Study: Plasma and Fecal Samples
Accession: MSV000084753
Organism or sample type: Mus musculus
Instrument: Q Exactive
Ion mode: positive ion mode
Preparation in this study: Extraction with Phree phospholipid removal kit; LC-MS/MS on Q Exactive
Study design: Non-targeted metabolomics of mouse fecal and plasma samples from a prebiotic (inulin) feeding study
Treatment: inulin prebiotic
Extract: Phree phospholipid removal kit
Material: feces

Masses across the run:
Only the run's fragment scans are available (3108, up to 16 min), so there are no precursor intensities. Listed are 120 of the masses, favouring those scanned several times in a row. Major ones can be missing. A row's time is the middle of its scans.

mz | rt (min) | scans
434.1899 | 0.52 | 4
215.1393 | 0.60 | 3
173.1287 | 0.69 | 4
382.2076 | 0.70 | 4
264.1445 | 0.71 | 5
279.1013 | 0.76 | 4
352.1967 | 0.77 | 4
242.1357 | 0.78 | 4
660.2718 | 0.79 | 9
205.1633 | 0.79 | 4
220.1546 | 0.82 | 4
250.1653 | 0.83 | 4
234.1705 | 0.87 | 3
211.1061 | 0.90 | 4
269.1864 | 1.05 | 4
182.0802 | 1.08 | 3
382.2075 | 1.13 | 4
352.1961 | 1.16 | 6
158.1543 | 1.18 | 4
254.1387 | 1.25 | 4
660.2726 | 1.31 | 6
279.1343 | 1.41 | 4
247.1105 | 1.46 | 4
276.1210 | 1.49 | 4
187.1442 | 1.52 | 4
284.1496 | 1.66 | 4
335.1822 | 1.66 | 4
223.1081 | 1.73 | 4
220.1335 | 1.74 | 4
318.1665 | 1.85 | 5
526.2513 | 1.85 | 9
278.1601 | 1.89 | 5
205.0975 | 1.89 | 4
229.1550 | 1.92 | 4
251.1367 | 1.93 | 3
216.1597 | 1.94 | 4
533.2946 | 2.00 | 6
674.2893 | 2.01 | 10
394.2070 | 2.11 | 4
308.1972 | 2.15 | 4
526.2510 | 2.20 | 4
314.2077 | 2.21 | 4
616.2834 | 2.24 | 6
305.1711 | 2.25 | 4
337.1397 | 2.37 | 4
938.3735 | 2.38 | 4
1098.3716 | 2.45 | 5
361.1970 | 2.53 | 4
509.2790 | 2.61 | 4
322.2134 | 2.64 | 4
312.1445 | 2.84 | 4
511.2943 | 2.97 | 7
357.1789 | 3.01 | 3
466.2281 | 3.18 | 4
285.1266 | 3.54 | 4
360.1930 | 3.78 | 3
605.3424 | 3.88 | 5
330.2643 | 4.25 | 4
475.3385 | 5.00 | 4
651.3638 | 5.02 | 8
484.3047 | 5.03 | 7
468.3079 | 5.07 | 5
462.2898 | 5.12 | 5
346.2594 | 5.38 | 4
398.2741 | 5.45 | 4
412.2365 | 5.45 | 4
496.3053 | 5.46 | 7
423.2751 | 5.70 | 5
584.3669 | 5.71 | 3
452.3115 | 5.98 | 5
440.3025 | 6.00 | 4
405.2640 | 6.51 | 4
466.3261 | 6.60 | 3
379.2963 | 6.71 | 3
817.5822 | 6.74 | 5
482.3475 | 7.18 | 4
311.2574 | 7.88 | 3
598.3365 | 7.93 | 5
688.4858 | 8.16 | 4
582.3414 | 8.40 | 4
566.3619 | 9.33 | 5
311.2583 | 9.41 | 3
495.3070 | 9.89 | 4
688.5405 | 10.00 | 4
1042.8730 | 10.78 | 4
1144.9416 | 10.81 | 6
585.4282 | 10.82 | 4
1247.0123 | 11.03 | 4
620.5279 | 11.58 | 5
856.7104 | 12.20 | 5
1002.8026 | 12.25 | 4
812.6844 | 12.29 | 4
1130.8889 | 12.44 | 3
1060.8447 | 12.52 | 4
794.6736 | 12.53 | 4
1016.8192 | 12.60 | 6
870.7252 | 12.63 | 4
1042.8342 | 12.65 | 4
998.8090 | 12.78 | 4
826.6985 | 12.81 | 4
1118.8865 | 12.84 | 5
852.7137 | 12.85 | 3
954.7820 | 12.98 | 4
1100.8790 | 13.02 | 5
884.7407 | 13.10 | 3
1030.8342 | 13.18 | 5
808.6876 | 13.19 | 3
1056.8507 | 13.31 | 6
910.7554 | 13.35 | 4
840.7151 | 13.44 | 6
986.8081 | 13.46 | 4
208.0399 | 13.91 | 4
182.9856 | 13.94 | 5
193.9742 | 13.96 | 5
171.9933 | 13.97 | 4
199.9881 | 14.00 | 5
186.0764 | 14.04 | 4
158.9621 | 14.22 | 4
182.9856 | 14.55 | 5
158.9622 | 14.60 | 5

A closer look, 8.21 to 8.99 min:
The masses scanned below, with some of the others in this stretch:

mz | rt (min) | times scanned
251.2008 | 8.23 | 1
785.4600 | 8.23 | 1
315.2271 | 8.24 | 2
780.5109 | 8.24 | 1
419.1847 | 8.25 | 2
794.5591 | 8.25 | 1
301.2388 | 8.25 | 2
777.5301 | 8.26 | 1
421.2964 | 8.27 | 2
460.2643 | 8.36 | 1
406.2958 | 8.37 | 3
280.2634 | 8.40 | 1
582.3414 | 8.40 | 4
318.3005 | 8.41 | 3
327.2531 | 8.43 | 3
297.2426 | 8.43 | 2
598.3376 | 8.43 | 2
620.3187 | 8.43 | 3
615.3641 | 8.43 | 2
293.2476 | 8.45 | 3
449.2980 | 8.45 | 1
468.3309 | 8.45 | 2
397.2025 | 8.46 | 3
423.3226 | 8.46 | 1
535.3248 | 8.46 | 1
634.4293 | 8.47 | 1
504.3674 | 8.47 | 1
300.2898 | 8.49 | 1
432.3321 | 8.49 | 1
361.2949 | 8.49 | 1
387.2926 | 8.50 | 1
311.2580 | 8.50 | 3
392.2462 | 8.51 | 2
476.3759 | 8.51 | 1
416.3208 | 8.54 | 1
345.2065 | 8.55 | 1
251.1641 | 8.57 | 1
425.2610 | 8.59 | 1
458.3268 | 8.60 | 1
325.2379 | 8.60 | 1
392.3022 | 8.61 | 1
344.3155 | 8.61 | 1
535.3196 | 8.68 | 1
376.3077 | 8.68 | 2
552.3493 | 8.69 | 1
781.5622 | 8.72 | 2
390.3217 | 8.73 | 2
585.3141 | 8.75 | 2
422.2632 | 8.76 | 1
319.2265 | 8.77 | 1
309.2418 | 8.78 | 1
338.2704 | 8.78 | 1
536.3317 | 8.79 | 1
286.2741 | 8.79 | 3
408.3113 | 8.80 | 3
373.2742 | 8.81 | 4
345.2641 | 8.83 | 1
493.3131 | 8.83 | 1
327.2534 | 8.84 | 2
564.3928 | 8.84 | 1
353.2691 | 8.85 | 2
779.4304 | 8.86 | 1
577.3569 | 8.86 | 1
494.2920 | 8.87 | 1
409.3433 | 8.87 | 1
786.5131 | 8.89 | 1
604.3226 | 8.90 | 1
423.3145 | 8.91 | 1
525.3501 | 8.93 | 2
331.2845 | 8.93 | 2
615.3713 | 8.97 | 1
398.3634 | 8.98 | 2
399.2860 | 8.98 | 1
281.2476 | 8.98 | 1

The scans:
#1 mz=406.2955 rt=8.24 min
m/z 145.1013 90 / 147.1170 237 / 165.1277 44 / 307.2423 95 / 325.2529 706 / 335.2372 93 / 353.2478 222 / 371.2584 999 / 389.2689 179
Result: The ion is C24H40NO4+.
Peak formulas, by exact mass: 145.1013: C11H13+; 147.1170: C11H15+; 165.1277: C11H17O+; 307.2423: C23H31+; 325.2529: C23H33O+; 335.2372: C24H31O+; 353.2478: C24H33O2+ (loss of 2 H2O + NH3); 371.2584: C24H35O3+ (loss of H2O + NH3); 389.2689: C24H37O4+ (loss of NH3)

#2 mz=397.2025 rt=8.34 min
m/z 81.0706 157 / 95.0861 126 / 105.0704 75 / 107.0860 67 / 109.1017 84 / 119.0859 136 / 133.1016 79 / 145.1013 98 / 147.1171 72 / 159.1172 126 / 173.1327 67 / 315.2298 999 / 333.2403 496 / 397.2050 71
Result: Ion formula probably C19H34NaO5S+. This ion alone may not settle the call.
Peak formulas, by exact mass: 81.0706: C6H9+; 95.0861: C7H11+; 105.0704: C8H9+; 107.0860: C8H11+; 109.1017: C8H13+; 119.0859: C9H11+; 133.1016: C10H13+; 145.1013: C11H13+; 147.1171: C11H15+; 159.1172: C12H15+; 173.1327: C13H17+; 315.2298: C19H32NaO2+ (loss of H2O3S); 333.2403: C19H34NaO3+ (loss of O2S); 397.2050: precursor

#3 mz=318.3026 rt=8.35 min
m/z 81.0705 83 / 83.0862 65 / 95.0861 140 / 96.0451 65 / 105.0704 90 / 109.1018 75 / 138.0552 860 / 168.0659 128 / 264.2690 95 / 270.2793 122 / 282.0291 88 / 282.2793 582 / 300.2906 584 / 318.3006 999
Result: Low-mass fragments fit 109.1018 C8H13+, 105.0704 C8H9+, 96.0451 C5H6NO+, 95.0861 C7H11+, 83.0862 C6H11+, 81.0705 C6H9+.

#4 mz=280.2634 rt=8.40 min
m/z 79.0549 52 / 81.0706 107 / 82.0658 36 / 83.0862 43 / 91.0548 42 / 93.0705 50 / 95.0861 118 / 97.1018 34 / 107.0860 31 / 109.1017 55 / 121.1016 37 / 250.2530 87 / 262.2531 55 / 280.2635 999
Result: The ion is C18H34NO+.
Peak formulas, by exact mass: 79.0549: C6H7+; 81.0706: C6H9+ (loss of C12H25NO); 82.0658: C5H8N+ (loss of C13H26O); 83.0862: C6H11+ (loss of C12H23NO); 91.0548: C7H7+; 93.0705: C7H9+ (loss of C11H25NO); 95.0861: C7H11+ (loss of C11H23NO); 97.1018: C7H13+ (loss of C11H21NO); 107.0860: C8H11+ (loss of C10H23NO); 109.1017: C8H13+ (loss of C10H21NO); 121.1016: C9H13+ (loss of C9H21NO); 250.2530: C17H32N+ (loss of CH2O); 262.2531: C18H32N+ (loss of H2O); 280.2635: precursor

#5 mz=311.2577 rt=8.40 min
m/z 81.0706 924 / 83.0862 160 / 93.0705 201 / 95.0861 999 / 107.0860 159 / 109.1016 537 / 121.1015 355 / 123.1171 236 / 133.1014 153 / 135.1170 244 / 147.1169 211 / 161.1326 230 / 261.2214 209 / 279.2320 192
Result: The ion is C19H35O3+.
Peak formulas, by exact mass: 81.0706: C6H9+; 83.0862: C6H11+; 93.0705: C7H9+; 95.0861: C7H11+; 107.0860: C8H11+; 109.1016: C8H13+; 121.1015: C9H13+ (loss of C10H22O3); 123.1171: C9H15+ (loss of C10H20O3); 133.1014: C10H13+; 135.1170: C10H15+ (loss of C9H20O3); 147.1169: C11H15+; 161.1326: C12H17+; 261.2214: C18H29O+; 279.2320: C18H31O2+ (loss of CH4O)

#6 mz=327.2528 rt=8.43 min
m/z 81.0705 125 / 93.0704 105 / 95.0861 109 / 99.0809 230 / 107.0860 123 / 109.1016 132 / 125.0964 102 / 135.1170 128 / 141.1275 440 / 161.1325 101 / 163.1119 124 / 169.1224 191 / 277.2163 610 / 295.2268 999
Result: Ion C19H35O4+, likely [M+H]+ of C19H34O4; structure open. Likely class: Fatty Acyls.
Peak formulas, by exact mass: 81.0705: C6H9+; 93.0704: C7H9+; 95.0861: C7H11+; 99.0809: C6H11O+; 107.0860: C8H11+; 109.1016: C8H13+; 125.0964: C8H13O+; 135.1170: C10H15+ (loss of C9H20O4); 141.1275: C9H17O+ (loss of C10H18O3); 161.1325: C12H17+; 163.1119: C11H15O+; 169.1224: C10H17O2+ (loss of C9H18O2); 277.2163: C18H29O2+; 295.2268: C18H31O3+ (loss of CH4O)
Candidates for C19H34O4 [M+H]+, with the chance of each: CCCCCC(=O)CCCC(=O)CCCCCCCC(=O)OC (in silico) (0.09); methyl 9,12-dioxooctadecanoate, CCCCCCC(=O)CCC(=O)CCCCCCCC(=O)OC (0.07); something else (0.84)

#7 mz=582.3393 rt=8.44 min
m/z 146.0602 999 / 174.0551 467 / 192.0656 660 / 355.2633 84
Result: Ion C34H48NO7+, likely [M+H]+ of C34H47NO7; structure open. Likely class: Steroids and steroid derivatives.
Peak formulas, by exact mass: 146.0602: C9H8NO+; 174.0551: C10H8NO2+; 192.0656: C10H10NO3+; 355.2633: C24H35O2+
Candidates for C34H47NO7 [M+H]+, with the chance of each: CC(CCC(=O)O)C1CCC2C3C(O)CC4CC(OC(=O)CC5C(=O)Nc6ccccc65)CCC4(C)C3CC(O)C12C (in silico) (0.17); something else (0.83)

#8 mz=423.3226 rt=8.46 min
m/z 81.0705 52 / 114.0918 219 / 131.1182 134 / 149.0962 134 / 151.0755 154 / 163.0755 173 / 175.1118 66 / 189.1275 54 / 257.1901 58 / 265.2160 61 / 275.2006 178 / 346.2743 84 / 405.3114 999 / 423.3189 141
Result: The ion is C24H43N2O4+.
Peak formulas, by exact mass: 81.0705: C6H9+; 114.0918: C6H12NO+; 131.1182: C6H15N2O+; 149.0962: C10H13O+; 151.0755: C9H11O2+; 163.0755: C10H11O2+; 175.1118: C12H15O+; 189.1275: C13H17O+; 265.2160: C17H29O2+ (loss of C7H14N2O2); 275.2006: C18H27O2+ (loss of C6H16N2O2); 346.2743: C22H36NO2+ (loss of C2H7NO2); 405.3114: C24H41N2O3+ (loss of H2O); 423.3189: precursor

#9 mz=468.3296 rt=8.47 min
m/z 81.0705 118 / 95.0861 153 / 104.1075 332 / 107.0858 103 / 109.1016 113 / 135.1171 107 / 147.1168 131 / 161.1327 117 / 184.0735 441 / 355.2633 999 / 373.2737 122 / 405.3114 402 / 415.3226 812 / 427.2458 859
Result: Low-mass fragments fit 161.1327 C12H17+, 147.1168 C11H15+, 135.1171 C10H15+, 109.1016 C8H13+, 107.0858 C8H11+, 104.1075 C5H14NO+, 95.0861 C7H11+, 81.0705 C6H9+.

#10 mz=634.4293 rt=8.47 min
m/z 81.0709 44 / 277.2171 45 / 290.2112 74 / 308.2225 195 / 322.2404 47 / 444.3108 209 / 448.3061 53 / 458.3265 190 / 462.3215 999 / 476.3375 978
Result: Tentative formulas, best first: C36H60NO8+, score 0.09.

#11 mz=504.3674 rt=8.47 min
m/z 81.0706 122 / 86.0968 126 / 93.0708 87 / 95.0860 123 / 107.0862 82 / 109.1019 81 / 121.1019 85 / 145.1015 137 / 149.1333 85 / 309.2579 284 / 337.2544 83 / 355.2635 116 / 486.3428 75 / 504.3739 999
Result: Tentative formulas, best first: C30H50NO5+, score 0.57. Assuming C30H50NO5+: fragment formulas: 355.2635 C24H35O2+, 309.2579 C23H33+, 149.1333 C11H17+, 145.1015 C11H13+, 121.1019 C9H13+, 109.1019 C8H13+, 107.0862 C8H11+, 95.0860 C7H11+, 93.0708 C7H9+, 86.0968 C5H12N+, 81.0706 C6H9+.

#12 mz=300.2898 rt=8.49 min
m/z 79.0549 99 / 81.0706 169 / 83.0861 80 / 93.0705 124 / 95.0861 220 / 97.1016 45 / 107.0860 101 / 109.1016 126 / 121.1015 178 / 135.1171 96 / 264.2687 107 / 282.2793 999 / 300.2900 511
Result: The ion is C18H38NO2+.
Peak formulas, by exact mass: 79.0549: C6H7+; 81.0706: C6H9+; 83.0861: C6H11+; 93.0705: C7H9+; 95.0861: C7H11+; 97.1016: C7H13+; 107.0860: C8H11+; 109.1016: C8H13+; 121.1015: C9H13+; 135.1171: C10H15+; 264.2687: C18H34N+ (loss of 2 H2O); 282.2793: C18H36NO+ (loss of H2O); 300.2900: precursor

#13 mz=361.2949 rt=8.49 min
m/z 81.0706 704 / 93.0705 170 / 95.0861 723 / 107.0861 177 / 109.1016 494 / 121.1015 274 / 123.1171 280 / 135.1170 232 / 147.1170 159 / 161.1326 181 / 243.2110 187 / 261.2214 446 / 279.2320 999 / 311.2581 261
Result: Ion C20H41O5+, likely [M+H]+ of C20H40O5; structure open.
Peak formulas, by exact mass: 81.0706: C6H9+; 93.0705: C7H9+; 95.0861: C7H11+; 107.0861: C8H11+; 109.1016: C8H13+; 121.1015: C9H13+; 123.1171: C9H15+; 135.1170: C10H15+; 147.1170: C11H15+; 161.1326: C12H17+; 243.2110: C18H27+; 261.2214: C18H29O+; 279.2320: C18H31O2+; 311.2581: C19H35O3+

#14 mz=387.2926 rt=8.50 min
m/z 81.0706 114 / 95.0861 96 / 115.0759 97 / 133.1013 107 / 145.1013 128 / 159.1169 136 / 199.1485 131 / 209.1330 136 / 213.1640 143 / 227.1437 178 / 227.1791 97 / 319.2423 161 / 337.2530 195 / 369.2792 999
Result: Low-mass fragments fit 159.1169 C12H15+, 145.1013 C11H13+, 133.1013 C10H13+, 115.0759 C6H11O2+, 95.0861 C7H11+, 81.0706 C6H9+.

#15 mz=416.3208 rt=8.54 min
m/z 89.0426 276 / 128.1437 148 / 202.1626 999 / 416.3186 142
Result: Tentative formulas, best first: C23H46NO3S+, score 0.63. If right, neutral C23H45NO3S, [M+H]+. Assuming C23H46NO3S+: fragment formulas: 202.1626 C11H24NS+, 128.1437 C8H18N+, 89.0426 C4H9S+.

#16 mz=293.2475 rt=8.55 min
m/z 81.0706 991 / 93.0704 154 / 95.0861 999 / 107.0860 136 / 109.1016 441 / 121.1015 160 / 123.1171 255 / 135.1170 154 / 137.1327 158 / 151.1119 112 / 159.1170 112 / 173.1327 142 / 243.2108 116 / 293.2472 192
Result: The ion is C19H33O2+.
Peak formulas, by exact mass: 81.0706: C6H9+; 93.0704: C7H9+; 95.0861: C7H11+ (loss of C12H22O2); 107.0860: C8H11+ (loss of C11H22O2); 109.1016: C8H13+ (loss of C11H20O2); 121.1015: C9H13+ (loss of C10H20O2); 123.1171: C9H15+ (loss of C10H18O2); 135.1170: C10H15+ (loss of C9H18O2); 137.1327: C10H17+ (loss of C9H16O2); 151.1119: C10H15O+ (loss of C9H18O); 159.1170: C12H15+; 243.2108: C18H27+; 293.2472: precursor

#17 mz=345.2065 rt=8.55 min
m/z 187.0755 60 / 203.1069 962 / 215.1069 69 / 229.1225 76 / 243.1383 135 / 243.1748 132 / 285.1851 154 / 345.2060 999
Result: The ion is C21H29O4+.
Peak formulas, by exact mass: 187.0755: C12H11O2+ (loss of C9H18O2); 203.1069: C13H15O2+ (loss of C8H14O2); 215.1069: C14H15O2+ (loss of C7H14O2); 229.1225: C15H17O2+ (loss of C6H12O2); 243.1383: C16H19O2+ (loss of C5H10O2); 243.1748: C17H23O+ (loss of C4H6O3); 285.1851: C19H25O2+ (loss of C2H4O2); 345.2060: precursor

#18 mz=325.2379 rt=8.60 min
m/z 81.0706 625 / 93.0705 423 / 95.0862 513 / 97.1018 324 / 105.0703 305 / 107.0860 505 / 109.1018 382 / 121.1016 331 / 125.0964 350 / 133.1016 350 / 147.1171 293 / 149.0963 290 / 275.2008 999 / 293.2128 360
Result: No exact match. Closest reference: FA 18:2;O3 ([M+H-H2O]+ 311.2217), shifted by +14.0157 (+CH2). Ion formula C19H33O4+. Suggests one more CH2 (methylated form or homolog). Treat the relationship as a lead only.
Peak formulas, by exact mass: 81.0706: C6H9+; 93.0705: C7H9+; 95.0862: C7H11+; 97.1018: C7H13+; 105.0703: C8H9+; 107.0860: C8H11+; 109.1018: C8H13+; 121.1016: C9H13+; 125.0964: C8H13O+; 133.1016: C10H13+ (loss of C9H20O4); 147.1171: C11H15+ (loss of C8H18O4); 149.0963: C10H13O+ (loss of C9H20O3); 275.2008: C18H27O2+; 293.2128: C18H29O3+ (loss of CH4O)

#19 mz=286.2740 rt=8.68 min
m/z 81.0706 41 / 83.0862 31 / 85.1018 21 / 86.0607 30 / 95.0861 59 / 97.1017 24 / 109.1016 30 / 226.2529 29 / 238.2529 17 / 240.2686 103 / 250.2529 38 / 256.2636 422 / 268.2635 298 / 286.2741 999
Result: The ion is C17H36NO2+.
Peak formulas, by exact mass: 81.0706: C6H9+; 83.0862: C6H11+; 85.1018: C6H13+; 86.0607: C4H8NO+; 95.0861: C7H11+; 97.1017: C7H13+ (loss of C10H23NO2); 109.1016: C8H13+; 226.2529: C15H32N+ (loss of C2H4O2); 238.2529: C16H32N+ (loss of CH4O2); 240.2686: C16H34N+ (loss of CH2O2); 250.2529: C17H32N+ (loss of 2 H2O); 256.2636: C16H34NO+ (loss of CH2O); 268.2635: C17H34NO+ (loss of H2O); 286.2741: precursor

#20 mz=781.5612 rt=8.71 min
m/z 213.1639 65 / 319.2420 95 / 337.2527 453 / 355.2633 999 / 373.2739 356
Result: The ion is C48H77O8+.
Peak formulas, by exact mass: 213.1639: C16H21+; 319.2420: C24H31+; 337.2527: C24H33O+; 355.2633: C24H35O2+; 373.2739: C24H37O3+

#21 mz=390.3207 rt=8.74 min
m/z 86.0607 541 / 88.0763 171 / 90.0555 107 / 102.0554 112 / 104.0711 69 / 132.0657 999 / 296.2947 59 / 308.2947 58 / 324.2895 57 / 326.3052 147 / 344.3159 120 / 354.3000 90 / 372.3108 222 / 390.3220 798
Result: Ion C21H44NO5+, likely [M+H]+ of C21H43NO5; structure open.
Peak formulas, by exact mass: 86.0607: C4H8NO+; 88.0763: C4H10NO+; 90.0555: C3H8NO2+; 102.0554: C4H8NO2+; 104.0711: C4H10NO2+; 132.0657: C5H10NO3+; 296.2947: C19H38NO+ (loss of C2H6O4); 308.2947: C20H38NO+; 324.2895: C20H38NO2+; 326.3052: C20H40NO2+ (loss of CH2O2 + H2O); 344.3159: C20H42NO3+ (loss of CH2O2); 354.3000: C21H40NO3+ (loss of 2 H2O); 372.3108: C21H42NO4+ (loss of H2O); 390.3220: precursor
Candidates for C21H43NO5 [M+H]+, with the chance of each: CCCCCCCCCCCCCCC(O)C(O)C(CO)NC(C)C(=O)O (in silico) (0.18); something else (0.82)

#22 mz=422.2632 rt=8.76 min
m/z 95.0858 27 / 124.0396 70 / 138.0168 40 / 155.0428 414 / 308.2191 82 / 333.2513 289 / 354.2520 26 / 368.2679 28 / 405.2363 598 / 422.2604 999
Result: Tentative formulas, best first: C20H37N3NaO5+, score 0.52. If right, neutral C20H37N3O5, [M+Na]+. Assuming C20H37N3NaO5+: assigned ions: 405.2363 C20H34N2NaO5+, 333.2513 C18H34N2NaO2+, 155.0428 C4H8N2NaO3+, 138.0168 C4H5NNaO3+, 124.0396 C6H6NO2+, 95.0858 C7H11+. Neutral losses: NH3 to 405.2363.

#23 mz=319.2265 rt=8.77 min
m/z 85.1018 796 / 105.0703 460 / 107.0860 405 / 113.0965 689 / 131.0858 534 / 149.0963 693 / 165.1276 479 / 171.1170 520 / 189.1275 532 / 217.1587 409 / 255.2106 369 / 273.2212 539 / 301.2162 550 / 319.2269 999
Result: The ion is C20H31O3+.
Peak formulas, by exact mass: 85.1018: C6H13+; 105.0703: C8H9+; 107.0860: C8H11+; 113.0965: C7H13O+; 131.0858: C10H11+ (loss of C10H20O3); 149.0963: C10H13O+ (loss of C10H18O2); 165.1276: C11H17O+ (loss of C9H14O2); 171.1170: C13H15+ (loss of C7H16O3); 189.1275: C13H17O+ (loss of C7H14O2); 217.1587: C15H21O+ (loss of C5H10O2); 255.2106: C19H27+ (loss of CH2O2 + H2O); 273.2212: C19H29O+ (loss of CH2O2); 301.2162: C20H29O2+ (loss of H2O); 319.2269: precursor
Candidates for C20H32O4 [M+H-H2O]+, with the chance of each: 6-[2-oxo-5-(3-oxonon-1-enyl)cyclopentyl]hexanoic acid, CCCCCCC(=O)C=CC1CCC(=O)C1CCCCCC(=O)O (0.22); something else (0.78)

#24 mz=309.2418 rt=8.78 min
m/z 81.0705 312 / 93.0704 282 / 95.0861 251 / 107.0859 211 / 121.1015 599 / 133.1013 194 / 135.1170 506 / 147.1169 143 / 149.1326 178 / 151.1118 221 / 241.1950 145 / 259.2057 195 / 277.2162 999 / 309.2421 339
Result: The ion is C19H33O3+. Likely class: Fatty Acyls.
Peak formulas, by exact mass: 81.0705: C6H9+; 93.0704: C7H9+; 95.0861: C7H11+; 107.0859: C8H11+; 121.1015: C9H13+ (loss of C10H20O3); 133.1013: C10H13+ (loss of C9H20O3); 135.1170: C10H15+ (loss of C9H18O3); 147.1169: C11H15+ (loss of C8H18O3); 149.1326: C11H17+ (loss of C8H16O3); 151.1118: C10H15O+ (loss of C9H18O2); 241.1950: C18H25+; 259.2057: C18H27O+; 277.2162: C18H29O2+ (loss of CH4O); 309.2421: precursor

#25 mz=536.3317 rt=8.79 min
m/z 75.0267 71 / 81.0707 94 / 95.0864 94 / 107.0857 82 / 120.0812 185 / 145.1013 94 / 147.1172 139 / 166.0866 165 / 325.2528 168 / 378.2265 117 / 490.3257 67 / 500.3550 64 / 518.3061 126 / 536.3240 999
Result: Neutral losses: HCl to 500.3550, CH2O2 to 490.3257. Low-mass fragments fit 147.1172 C11H15+, 145.1013 C11H13+, 120.0812 C8H10N+, 107.0857 C8H11+, 95.0864 C7H11+, 81.0707 C6H9+.

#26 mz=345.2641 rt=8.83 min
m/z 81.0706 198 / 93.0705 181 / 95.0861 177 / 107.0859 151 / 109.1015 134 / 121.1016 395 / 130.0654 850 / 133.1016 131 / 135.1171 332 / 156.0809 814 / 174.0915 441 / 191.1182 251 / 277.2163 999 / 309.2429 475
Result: A weak lead: FA 18:1;O3 methyl ester, C19H36O5, [M+H]+.
Peak formulas, by exact mass: 81.0706: C6H9+; 93.0705: C7H9+; 95.0861: C7H11+; 107.0859: C8H11+; 109.1015: C8H13+; 121.1016: C9H13+; 133.1016: C10H13+; 135.1171: C10H15+; 277.2163: C18H29O2+; 309.2429: C19H33O3+ (loss of 2 H2O)

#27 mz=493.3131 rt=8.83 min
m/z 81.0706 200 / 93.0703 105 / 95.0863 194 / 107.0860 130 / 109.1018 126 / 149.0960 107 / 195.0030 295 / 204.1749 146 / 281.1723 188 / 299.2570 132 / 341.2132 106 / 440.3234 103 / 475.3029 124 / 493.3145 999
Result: Neutral losses: H2O to 475.3029. Low-mass fragments fit 109.1018 C8H13+, 107.0860 C8H11+, 95.0863 C7H11+, 93.0703 C7H9+, 81.0706 C6H9+.

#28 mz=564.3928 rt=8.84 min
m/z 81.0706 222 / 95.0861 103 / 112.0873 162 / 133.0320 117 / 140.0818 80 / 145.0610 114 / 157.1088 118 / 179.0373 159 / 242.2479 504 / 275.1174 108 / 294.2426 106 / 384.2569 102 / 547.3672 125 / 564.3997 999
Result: Neutral losses: NH3 to 547.3672. Low-mass fragments fit 157.1088 C6H13N4O+, 145.0610 C5H9N2O3+, 140.0818 C6H10N3O+, 95.0861 C7H11+, 81.0706 C6H9+.

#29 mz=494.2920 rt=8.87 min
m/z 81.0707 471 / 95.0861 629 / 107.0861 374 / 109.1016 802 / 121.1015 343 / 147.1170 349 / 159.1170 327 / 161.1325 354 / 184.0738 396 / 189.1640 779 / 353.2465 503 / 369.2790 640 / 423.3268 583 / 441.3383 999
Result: Low-mass fragments fit 161.1325 C12H17+, 159.1170 C12H15+, 147.1170 C11H15+, 121.1015 C9H13+, 109.1016 C8H13+, 107.0861 C8H11+, 95.0861 C7H11+, 81.0707 C6H9+.

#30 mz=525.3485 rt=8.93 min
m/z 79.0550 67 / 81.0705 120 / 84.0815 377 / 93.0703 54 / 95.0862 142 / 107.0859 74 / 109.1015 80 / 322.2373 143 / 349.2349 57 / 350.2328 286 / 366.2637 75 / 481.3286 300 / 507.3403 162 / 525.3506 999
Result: Neutral losses: H2O to 507.3403. Low-mass fragments fit 109.1015 C8H13+, 107.0859 C8H11+, 95.0862 C7H11+, 93.0703 C7H9+, 84.0815 C5H10N+, 81.0705 C6H9+, 79.0550 C6H7+.

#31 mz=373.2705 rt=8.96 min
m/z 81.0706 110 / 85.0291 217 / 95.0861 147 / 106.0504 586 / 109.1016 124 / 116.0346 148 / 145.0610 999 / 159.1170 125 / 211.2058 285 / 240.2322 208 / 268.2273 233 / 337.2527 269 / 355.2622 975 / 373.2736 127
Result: [M+H]+ of C19H36N2O5; a weak lead is CCCCCCCCCCCCCC(=O)NCC(=O)NC(CO)C(=O)O or something close to it.
Peak formulas, by exact mass: 81.0706: C6H9+; 85.0291: C4H5O2+; 95.0861: C7H11+; 106.0504: C3H8NO3+; 109.1016: C8H13+; 116.0346: C4H6NO3+; 145.0610: C5H9N2O3+; 159.1170: C12H15+; 211.2058: C14H27O+ (loss of C5H10N2O4); 240.2322: C15H30NO+ (loss of C4H7NO4); 268.2273: C16H30NO2+ (loss of C3H7NO3); 373.2736: precursor

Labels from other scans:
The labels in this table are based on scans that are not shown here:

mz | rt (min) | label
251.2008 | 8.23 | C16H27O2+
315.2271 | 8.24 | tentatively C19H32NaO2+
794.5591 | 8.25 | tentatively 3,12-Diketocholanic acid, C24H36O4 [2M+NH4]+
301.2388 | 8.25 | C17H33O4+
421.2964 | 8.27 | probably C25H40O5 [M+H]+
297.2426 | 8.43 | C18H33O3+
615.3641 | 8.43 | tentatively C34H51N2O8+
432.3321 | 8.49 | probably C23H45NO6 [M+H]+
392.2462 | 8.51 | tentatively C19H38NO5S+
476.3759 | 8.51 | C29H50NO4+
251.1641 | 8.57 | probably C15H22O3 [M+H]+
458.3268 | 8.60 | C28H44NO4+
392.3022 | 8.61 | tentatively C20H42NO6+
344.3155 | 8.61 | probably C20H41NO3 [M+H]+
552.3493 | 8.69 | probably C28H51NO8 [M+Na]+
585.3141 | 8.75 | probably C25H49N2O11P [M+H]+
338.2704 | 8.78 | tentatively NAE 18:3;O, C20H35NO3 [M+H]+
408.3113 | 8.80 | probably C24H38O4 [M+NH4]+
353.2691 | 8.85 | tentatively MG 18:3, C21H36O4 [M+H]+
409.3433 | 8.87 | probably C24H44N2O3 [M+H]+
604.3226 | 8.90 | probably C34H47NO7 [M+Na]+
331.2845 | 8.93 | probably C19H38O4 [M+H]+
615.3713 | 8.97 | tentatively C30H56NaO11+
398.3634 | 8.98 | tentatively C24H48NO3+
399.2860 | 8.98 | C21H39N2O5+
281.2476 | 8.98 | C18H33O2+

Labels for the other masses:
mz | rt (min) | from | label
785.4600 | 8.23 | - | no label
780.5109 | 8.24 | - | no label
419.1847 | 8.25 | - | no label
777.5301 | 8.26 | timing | probably [2M+H]+ of the molecule that gives 794.5591 (tentatively 3,12-Diketocholanic acid)
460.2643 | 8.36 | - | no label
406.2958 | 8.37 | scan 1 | C24H40NO4+
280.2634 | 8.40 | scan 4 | C18H34NO+
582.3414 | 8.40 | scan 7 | probably C34H47NO7 [M+H]+
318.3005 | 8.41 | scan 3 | no label
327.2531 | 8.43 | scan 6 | probably C19H34O4 [M+H]+
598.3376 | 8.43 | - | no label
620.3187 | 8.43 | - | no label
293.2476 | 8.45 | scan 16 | C19H33O2+
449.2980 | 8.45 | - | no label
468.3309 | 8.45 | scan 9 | no label
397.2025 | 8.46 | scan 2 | tentatively C19H34NaO5S+
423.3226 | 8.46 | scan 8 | C24H43N2O4+
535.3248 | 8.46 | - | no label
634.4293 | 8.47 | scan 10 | no label
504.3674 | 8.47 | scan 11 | no label
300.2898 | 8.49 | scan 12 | C18H38NO2+
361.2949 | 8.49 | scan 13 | probably C20H40O5 [M+H]+
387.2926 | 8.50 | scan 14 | no label
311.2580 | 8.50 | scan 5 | C19H35O3+
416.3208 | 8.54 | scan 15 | no label
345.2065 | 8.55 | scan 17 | C21H29O4+
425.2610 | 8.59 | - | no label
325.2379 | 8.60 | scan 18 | C19H33O4+
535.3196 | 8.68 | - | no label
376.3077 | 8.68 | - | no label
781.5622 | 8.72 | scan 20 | C48H77O8+
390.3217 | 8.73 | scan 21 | probably C21H43NO5 [M+H]+
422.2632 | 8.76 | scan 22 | no label
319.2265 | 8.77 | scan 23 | C20H31O3+
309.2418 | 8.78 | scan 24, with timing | probably [M+H-2H2O]+ of the molecule that gives 345.2641 (tentatively FA 18:1;O3 methyl ester)
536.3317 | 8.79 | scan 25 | no label
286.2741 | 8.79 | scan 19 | C17H36NO2+
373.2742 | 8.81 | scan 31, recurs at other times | tentatively CCCCCCCCCCCCCC(=O)NCC(=O)NC(CO)C(=O)O or an isomer, C19H36N2O5 [M+H]+ (perhaps background, or a peak's tail)
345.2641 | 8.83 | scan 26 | tentatively FA 18:1;O3 methyl ester, C19H36O5 [M+H]+
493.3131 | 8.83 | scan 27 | no label
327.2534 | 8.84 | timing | probably [M+H-H2O]+ of the molecule that gives 345.2641 (tentatively FA 18:1;O3 methyl ester)
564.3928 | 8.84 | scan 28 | no label
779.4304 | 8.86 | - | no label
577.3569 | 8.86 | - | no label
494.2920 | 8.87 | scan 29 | no label
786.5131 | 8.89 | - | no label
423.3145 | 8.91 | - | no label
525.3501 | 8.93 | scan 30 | no label

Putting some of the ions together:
- At 8.25 min, 2 masses probably come from one molecule, tentatively 3,12-Diketocholanic acid (C24H36O4): 794.5591 [2M+NH4]+ and 777.5301 [2M+H]+.
- At 8.83 min, 3 masses probably come from one molecule, tentatively FA 18:1;O3 methyl ester (C19H36O5): 345.2641 [M+H]+, 327.2534 [M+H-H2O]+ and 309.2418 [M+H-2H2O]+.